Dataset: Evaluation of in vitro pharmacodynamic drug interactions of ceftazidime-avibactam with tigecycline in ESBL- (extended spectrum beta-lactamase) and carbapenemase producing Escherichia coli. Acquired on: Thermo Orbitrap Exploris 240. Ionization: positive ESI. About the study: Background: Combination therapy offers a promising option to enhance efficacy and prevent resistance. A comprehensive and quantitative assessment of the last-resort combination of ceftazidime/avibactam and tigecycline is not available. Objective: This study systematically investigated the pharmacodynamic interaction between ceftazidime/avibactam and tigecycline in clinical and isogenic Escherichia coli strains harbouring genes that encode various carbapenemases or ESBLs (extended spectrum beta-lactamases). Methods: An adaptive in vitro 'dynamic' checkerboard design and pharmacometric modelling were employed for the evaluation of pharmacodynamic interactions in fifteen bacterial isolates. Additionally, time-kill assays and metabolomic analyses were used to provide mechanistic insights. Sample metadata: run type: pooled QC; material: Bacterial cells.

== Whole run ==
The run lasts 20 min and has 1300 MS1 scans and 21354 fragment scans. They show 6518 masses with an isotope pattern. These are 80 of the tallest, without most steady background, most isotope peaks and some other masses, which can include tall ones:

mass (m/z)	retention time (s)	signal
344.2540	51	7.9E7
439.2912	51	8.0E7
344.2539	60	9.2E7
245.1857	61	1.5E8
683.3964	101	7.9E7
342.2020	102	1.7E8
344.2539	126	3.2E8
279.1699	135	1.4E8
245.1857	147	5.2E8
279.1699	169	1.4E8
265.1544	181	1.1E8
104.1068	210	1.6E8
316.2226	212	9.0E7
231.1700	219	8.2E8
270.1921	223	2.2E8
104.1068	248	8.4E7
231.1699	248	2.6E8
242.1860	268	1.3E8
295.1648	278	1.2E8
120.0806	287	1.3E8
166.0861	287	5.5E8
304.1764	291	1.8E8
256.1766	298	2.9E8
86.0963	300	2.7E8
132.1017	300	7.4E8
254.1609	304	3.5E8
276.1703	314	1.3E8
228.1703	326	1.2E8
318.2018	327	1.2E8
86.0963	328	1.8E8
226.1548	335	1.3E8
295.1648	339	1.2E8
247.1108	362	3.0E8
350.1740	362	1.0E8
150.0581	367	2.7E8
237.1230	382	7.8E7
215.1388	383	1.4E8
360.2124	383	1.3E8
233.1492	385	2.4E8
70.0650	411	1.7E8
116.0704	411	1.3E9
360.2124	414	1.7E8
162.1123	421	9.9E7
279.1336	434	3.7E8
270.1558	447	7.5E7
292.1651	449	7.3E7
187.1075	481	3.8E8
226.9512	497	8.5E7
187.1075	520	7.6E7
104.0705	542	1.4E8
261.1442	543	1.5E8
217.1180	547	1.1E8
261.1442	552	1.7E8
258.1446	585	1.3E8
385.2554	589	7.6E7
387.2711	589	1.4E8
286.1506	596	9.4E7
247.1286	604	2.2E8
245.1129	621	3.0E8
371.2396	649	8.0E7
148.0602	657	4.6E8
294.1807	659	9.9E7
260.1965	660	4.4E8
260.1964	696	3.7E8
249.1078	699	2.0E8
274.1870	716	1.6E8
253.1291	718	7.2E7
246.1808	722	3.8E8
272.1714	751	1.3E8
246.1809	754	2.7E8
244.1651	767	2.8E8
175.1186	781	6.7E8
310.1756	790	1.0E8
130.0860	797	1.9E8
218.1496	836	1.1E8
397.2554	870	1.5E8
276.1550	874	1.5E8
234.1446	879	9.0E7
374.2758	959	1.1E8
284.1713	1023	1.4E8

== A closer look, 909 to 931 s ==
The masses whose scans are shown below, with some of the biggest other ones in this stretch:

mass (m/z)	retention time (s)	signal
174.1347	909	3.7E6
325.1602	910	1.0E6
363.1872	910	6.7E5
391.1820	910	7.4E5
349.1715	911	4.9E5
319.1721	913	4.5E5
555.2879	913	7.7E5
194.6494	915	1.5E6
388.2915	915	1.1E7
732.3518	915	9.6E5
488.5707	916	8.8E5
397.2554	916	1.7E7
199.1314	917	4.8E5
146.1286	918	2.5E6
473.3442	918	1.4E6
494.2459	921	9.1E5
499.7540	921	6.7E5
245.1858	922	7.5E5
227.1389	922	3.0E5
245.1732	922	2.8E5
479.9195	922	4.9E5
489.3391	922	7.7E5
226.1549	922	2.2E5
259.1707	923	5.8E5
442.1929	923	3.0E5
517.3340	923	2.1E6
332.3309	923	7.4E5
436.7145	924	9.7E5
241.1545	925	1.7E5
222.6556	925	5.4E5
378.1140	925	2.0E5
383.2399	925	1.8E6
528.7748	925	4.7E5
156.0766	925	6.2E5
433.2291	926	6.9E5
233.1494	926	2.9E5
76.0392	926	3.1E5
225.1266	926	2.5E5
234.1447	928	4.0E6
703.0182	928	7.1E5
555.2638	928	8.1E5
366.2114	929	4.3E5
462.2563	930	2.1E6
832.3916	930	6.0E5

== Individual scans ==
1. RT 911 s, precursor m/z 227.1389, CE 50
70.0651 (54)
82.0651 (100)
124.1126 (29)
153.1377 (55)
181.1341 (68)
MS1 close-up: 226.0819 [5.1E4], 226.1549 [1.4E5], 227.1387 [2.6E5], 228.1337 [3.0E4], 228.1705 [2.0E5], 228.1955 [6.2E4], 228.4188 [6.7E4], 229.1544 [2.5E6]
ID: Ion C11H19N2O3+, likely [M+H]+ of C11H18N2O3; structure open. Confidence 0.86. Likely class: Carboxylic acids and derivatives.
Annotated peaks: 70.0651 C4H8N+ | 82.0651 C5H8N+ | 124.1126 C8H14N+ | 153.1377 C9H17N2+ | 181.1341 C10H17N2O+

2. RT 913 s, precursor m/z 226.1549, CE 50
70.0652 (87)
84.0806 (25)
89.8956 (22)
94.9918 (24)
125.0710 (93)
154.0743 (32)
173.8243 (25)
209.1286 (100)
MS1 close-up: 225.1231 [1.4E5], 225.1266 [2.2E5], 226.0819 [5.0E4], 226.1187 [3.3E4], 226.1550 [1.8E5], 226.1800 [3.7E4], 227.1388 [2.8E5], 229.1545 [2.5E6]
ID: Ion C11H20N3O2+, likely [M+H]+ of C11H19N3O2; structure open. Confidence 0.80. Likely class: Carboxylic acids and derivatives. The spectrum may be mixed.
Annotated peaks: 70.0652 C4H8N+ | 84.0806 C5H10N+ | 125.0710 C6H9N2O+ | 154.0743 C7H10N2O2+• | 209.1286 C11H17N2O2+

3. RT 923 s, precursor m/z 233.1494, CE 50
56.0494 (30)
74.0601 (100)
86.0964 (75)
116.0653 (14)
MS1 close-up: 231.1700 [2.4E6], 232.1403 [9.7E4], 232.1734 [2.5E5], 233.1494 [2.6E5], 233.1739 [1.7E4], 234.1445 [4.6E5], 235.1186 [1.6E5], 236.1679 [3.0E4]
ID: Ion C10H21N2O4+, likely [M+H]+ of C10H20N2O4; structure open. Confidence 0.99. Likely class: Carboxylic acids and derivatives.
Annotated peaks: 56.0494 C3H6N+ | 74.0601 C3H8NO+ | 86.0964 C5H12N+
Possible structures for C10H20N2O4 [M+H]+ (probability): Threonylleucine, CC(C)CC(NC(=O)C(N)C(C)O)C(=O)O, p=0.11 | Thr-Ile, CCC(C)C(NC(=O)C(N)C(C)O)C(=O)O, p=0.05 | none of these, p=0.84

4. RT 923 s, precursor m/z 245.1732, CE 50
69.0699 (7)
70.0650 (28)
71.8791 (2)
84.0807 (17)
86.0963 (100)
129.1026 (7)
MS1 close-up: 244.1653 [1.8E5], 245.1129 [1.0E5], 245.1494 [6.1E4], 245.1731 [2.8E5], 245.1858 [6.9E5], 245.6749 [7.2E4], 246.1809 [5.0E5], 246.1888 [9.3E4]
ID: Low-mass fragments fit 86.0963 C5H12N+, 84.0807 C5H10N+, 70.0650 C4H8N+, 69.0699 C5H9+. Possible markers: 86.0963 (leucine or isoleucine immonium), 84.0807 (lysine or pipecolate immonium), 70.0650 (proline immonium). The spectrum may be mixed.

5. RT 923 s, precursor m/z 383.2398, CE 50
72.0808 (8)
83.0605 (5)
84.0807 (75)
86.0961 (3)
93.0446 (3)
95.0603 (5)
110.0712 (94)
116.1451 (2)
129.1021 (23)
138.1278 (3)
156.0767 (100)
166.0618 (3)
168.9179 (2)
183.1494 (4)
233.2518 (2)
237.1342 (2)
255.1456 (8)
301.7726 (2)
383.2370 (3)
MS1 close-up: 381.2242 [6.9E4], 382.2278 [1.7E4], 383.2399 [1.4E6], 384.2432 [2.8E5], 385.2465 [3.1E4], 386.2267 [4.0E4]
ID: Tentatively CC(C)C(NC(=O)C(N)CCCCN)C(=O)NC(Cc1cnc[nH]1)C(=O)O or a related isomer (C17H30N6O4, [M+H]+). Confidence 0.62. Likely class: Polypeptides.
Annotated peaks: 72.0808 C4H10N+ | 83.0605 C4H7N2+ | 84.0807 C5H10N+ | 95.0603 C5H7N2+ | 110.0712 C5H8N3+ | 129.1021 C6H13N2O+ | 156.0767 C6H10N3O2+ | 255.1456 C11H19N4O3+ | 383.2370 precursor

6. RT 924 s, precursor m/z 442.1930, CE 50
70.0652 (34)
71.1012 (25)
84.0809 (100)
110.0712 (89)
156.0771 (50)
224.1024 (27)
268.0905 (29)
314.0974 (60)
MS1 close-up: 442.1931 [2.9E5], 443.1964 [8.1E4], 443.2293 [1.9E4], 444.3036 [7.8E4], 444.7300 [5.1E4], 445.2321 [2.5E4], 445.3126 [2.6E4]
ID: Low-mass fragments fit 156.0771 C6H10N3O2+, 110.0712 C5H8N3+, 84.0809 C5H10N+, 70.0652 C4H8N+. Possible markers: 110.0712 (histidine immonium), 84.0809 (lysine or pipecolate immonium), 70.0652 (proline immonium). Tentative formulas, best first: C18H28N5O8+, score 0.32.

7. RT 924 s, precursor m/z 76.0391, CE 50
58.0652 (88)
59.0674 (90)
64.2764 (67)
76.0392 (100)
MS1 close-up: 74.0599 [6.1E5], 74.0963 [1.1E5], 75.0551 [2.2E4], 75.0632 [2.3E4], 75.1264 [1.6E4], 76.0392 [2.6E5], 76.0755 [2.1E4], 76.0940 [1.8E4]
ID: Ion formula probably C2H6NO2+. Some main peaks are unassigned, so the spectrum may be mixed.

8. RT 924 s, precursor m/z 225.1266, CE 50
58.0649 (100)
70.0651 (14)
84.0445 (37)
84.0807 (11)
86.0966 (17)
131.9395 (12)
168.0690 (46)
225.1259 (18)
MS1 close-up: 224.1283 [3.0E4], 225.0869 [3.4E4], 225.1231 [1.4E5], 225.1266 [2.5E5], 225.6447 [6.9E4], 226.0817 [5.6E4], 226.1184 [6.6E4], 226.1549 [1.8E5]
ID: Composition C8H21N2O3S+; not identified further. Confidence 1.00. Likely class: Organic sulfonic acids and derivatives.
Annotated peaks: 58.0649 C3H8N+ | 70.0651 C4H8N+ | 84.0445 C4H6NO+ | 84.0807 C5H10N+ | 86.0966 C5H12N+ | 168.0690 C5H14NO3S+ | 225.1259 precursor

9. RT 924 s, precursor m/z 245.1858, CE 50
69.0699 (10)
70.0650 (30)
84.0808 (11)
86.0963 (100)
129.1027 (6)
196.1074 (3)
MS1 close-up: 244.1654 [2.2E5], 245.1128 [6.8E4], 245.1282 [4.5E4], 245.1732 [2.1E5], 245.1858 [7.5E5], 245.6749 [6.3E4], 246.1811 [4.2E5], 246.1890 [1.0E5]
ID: Tentatively H-Leu-Ile-OH, CCC(C)C(NC(=O)C(N)CC(C)C)C(=O)O or a related isomer (C12H24N2O3, [M+H]+). Confidence 0.57. Likely class: Carboxylic acids and derivatives.
Annotated peaks: 69.0699 C5H9+ | 70.0650 C4H8N+ | 84.0808 C5H10N+ | 86.0963 C5H12N+ | 129.1027 C6H13N2O+

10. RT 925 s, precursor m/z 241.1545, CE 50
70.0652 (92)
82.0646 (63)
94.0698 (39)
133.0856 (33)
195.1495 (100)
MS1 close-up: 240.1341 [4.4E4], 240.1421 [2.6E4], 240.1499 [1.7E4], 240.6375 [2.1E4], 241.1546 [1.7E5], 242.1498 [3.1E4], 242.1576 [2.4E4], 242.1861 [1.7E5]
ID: Composition C12H21N2O3+; not identified further. Confidence 0.99. Likely class: Carboxylic acids and derivatives.
Annotated peaks: 70.0652 C4H8N+ | 82.0646 C5H8N+ | 195.1495 C11H19N2O+
Possible structures for C12H20N2O3 [M+H]+ (probability): CC=C1CNC1C(=O)NC(C(=O)O)C(C)CC (in silico), p=0.10 | none of these, p=0.90

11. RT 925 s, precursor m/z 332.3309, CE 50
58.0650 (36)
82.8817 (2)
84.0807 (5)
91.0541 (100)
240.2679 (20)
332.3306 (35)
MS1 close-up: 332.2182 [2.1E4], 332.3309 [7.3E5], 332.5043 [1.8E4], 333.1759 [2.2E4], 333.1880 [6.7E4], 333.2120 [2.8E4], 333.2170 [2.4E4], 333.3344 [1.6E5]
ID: Composition C23H42N+; not identified further. Confidence 1.00. Likely class: Benzene and substituted derivatives.
Annotated peaks: 58.0650 C3H8N+ | 84.0807 C5H10N+ | 91.0541 C7H7+ | 240.2679 C16H34N+ | 332.3306 precursor

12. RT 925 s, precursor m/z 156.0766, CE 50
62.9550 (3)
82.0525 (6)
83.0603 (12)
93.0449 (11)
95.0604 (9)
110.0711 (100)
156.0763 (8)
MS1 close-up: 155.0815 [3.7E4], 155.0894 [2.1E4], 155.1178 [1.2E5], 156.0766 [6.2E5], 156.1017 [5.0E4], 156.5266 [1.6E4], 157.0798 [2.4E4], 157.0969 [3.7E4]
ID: Level 2: histidine | C6H9N3O2 | [M+H]+ | c1ncc(CC(N)C(=O)O)[nH]1. (Organic acids and derivatives / Carboxylic acids and derivatives).
Annotated peaks: 83.0603 C4H7N2+ (piece *Cc1cnc[nH]1) | 93.0449 C5H5N2+ | 95.0604 C5H7N2+ | 110.0711 C5H8N3+ histidine immonium | 156.0763 precursor

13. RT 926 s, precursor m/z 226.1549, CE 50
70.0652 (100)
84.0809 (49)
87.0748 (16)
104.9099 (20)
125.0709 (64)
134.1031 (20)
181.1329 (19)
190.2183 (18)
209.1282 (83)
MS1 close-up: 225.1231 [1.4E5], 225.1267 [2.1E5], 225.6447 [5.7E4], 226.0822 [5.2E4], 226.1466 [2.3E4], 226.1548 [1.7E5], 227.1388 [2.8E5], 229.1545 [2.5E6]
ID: Ion C11H20N3O2+, likely [M+H]+ of C11H19N3O2; structure open. Confidence 0.80. Likely class: Carboxylic acids and derivatives. The spectrum may be mixed.
Annotated peaks: 70.0652 C4H8N+ | 84.0809 C5H10N+ | 125.0709 C6H9N2O+ | 181.1329 C10H17N2O+ | 209.1282 C11H17N2O2+

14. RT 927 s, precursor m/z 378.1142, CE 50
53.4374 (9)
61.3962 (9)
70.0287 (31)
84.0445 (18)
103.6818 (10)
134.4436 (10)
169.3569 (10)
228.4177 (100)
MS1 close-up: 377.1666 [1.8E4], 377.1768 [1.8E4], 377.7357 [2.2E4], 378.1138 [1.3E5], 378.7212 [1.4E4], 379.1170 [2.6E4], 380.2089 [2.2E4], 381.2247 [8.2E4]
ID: Composition C13H20N3O10+; not identified further. A better scan would help confirm this. Some main peaks are unassigned, so the spectrum may be mixed.

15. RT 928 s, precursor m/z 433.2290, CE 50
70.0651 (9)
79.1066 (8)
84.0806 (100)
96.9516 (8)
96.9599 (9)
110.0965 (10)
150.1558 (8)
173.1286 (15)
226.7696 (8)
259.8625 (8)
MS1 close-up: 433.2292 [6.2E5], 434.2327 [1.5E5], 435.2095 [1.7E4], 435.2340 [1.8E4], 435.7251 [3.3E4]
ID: Low-mass fragments fit 173.1286 C8H17N2O2+, 110.0965 C7H12N+, 84.0806 C5H10N+, 70.0651 C4H8N+. Possible markers: 84.0806 (lysine or pipecolate immonium). Tentative formulas, best first: C18H33N4O8+, score 0.22.

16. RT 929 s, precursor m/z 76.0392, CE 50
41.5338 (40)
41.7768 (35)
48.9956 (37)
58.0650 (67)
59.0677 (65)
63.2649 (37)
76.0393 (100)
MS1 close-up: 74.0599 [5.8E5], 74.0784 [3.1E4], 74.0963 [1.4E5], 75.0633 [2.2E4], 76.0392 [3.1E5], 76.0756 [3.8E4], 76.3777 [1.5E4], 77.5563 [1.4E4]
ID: Ion formula probably C2H6NO2+. Some main peaks are unassigned, so the spectrum may be mixed.

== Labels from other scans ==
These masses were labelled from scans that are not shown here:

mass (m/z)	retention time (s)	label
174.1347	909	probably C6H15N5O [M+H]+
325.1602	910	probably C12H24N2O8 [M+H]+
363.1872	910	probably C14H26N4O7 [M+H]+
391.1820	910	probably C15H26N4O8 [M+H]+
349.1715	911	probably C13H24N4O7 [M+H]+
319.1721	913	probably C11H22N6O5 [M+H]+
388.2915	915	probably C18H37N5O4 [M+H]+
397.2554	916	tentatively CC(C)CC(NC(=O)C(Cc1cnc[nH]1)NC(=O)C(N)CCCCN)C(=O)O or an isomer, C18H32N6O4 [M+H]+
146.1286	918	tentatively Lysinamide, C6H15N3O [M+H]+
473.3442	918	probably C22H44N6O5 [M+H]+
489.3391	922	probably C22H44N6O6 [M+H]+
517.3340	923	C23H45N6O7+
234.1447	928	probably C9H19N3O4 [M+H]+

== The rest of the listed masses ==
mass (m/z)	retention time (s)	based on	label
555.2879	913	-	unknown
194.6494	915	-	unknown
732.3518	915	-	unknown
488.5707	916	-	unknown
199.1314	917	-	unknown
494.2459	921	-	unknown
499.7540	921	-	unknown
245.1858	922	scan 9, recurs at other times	tentatively H-Leu-Ile-OH or an isomer, C12H24N2O3 [M+H]+ (perhaps background, or a peak's tail)
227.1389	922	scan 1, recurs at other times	probably C11H18N2O3 [M+H]+ (perhaps background, or a peak's tail)
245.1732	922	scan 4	unknown
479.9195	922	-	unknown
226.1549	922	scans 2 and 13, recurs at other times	probably C11H19N3O2 [M+H]+ (the spectrum may be mixed) (perhaps background, or a peak's tail)
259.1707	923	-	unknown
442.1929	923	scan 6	unknown
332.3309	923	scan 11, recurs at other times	C23H42N+ (perhaps background, or a peak's tail)
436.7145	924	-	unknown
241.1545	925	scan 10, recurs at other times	C12H21N2O3+ (perhaps background, or a peak's tail)
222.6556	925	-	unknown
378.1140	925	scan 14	probably C13H20N3O10+ (the spectrum may be mixed)
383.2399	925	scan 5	tentatively CC(C)C(NC(=O)C(N)CCCCN)C(=O)NC(Cc1cnc[nH]1)C(=O)O or an isomer, C17H30N6O4 [M+H]+
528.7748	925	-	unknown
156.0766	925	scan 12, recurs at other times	putatively histidine, C6H9N3O2 [M+H]+ (perhaps background, or a peak's tail)
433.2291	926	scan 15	unknown
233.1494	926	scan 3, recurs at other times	probably C10H20N2O4 [M+H]+ (perhaps background, or a peak's tail)
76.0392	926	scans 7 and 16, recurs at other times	tentatively C2H6NO2+ (the spectrum may be mixed) (perhaps background, or a peak's tail)
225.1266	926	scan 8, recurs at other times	C8H21N2O3S+ (perhaps background, or a peak's tail)
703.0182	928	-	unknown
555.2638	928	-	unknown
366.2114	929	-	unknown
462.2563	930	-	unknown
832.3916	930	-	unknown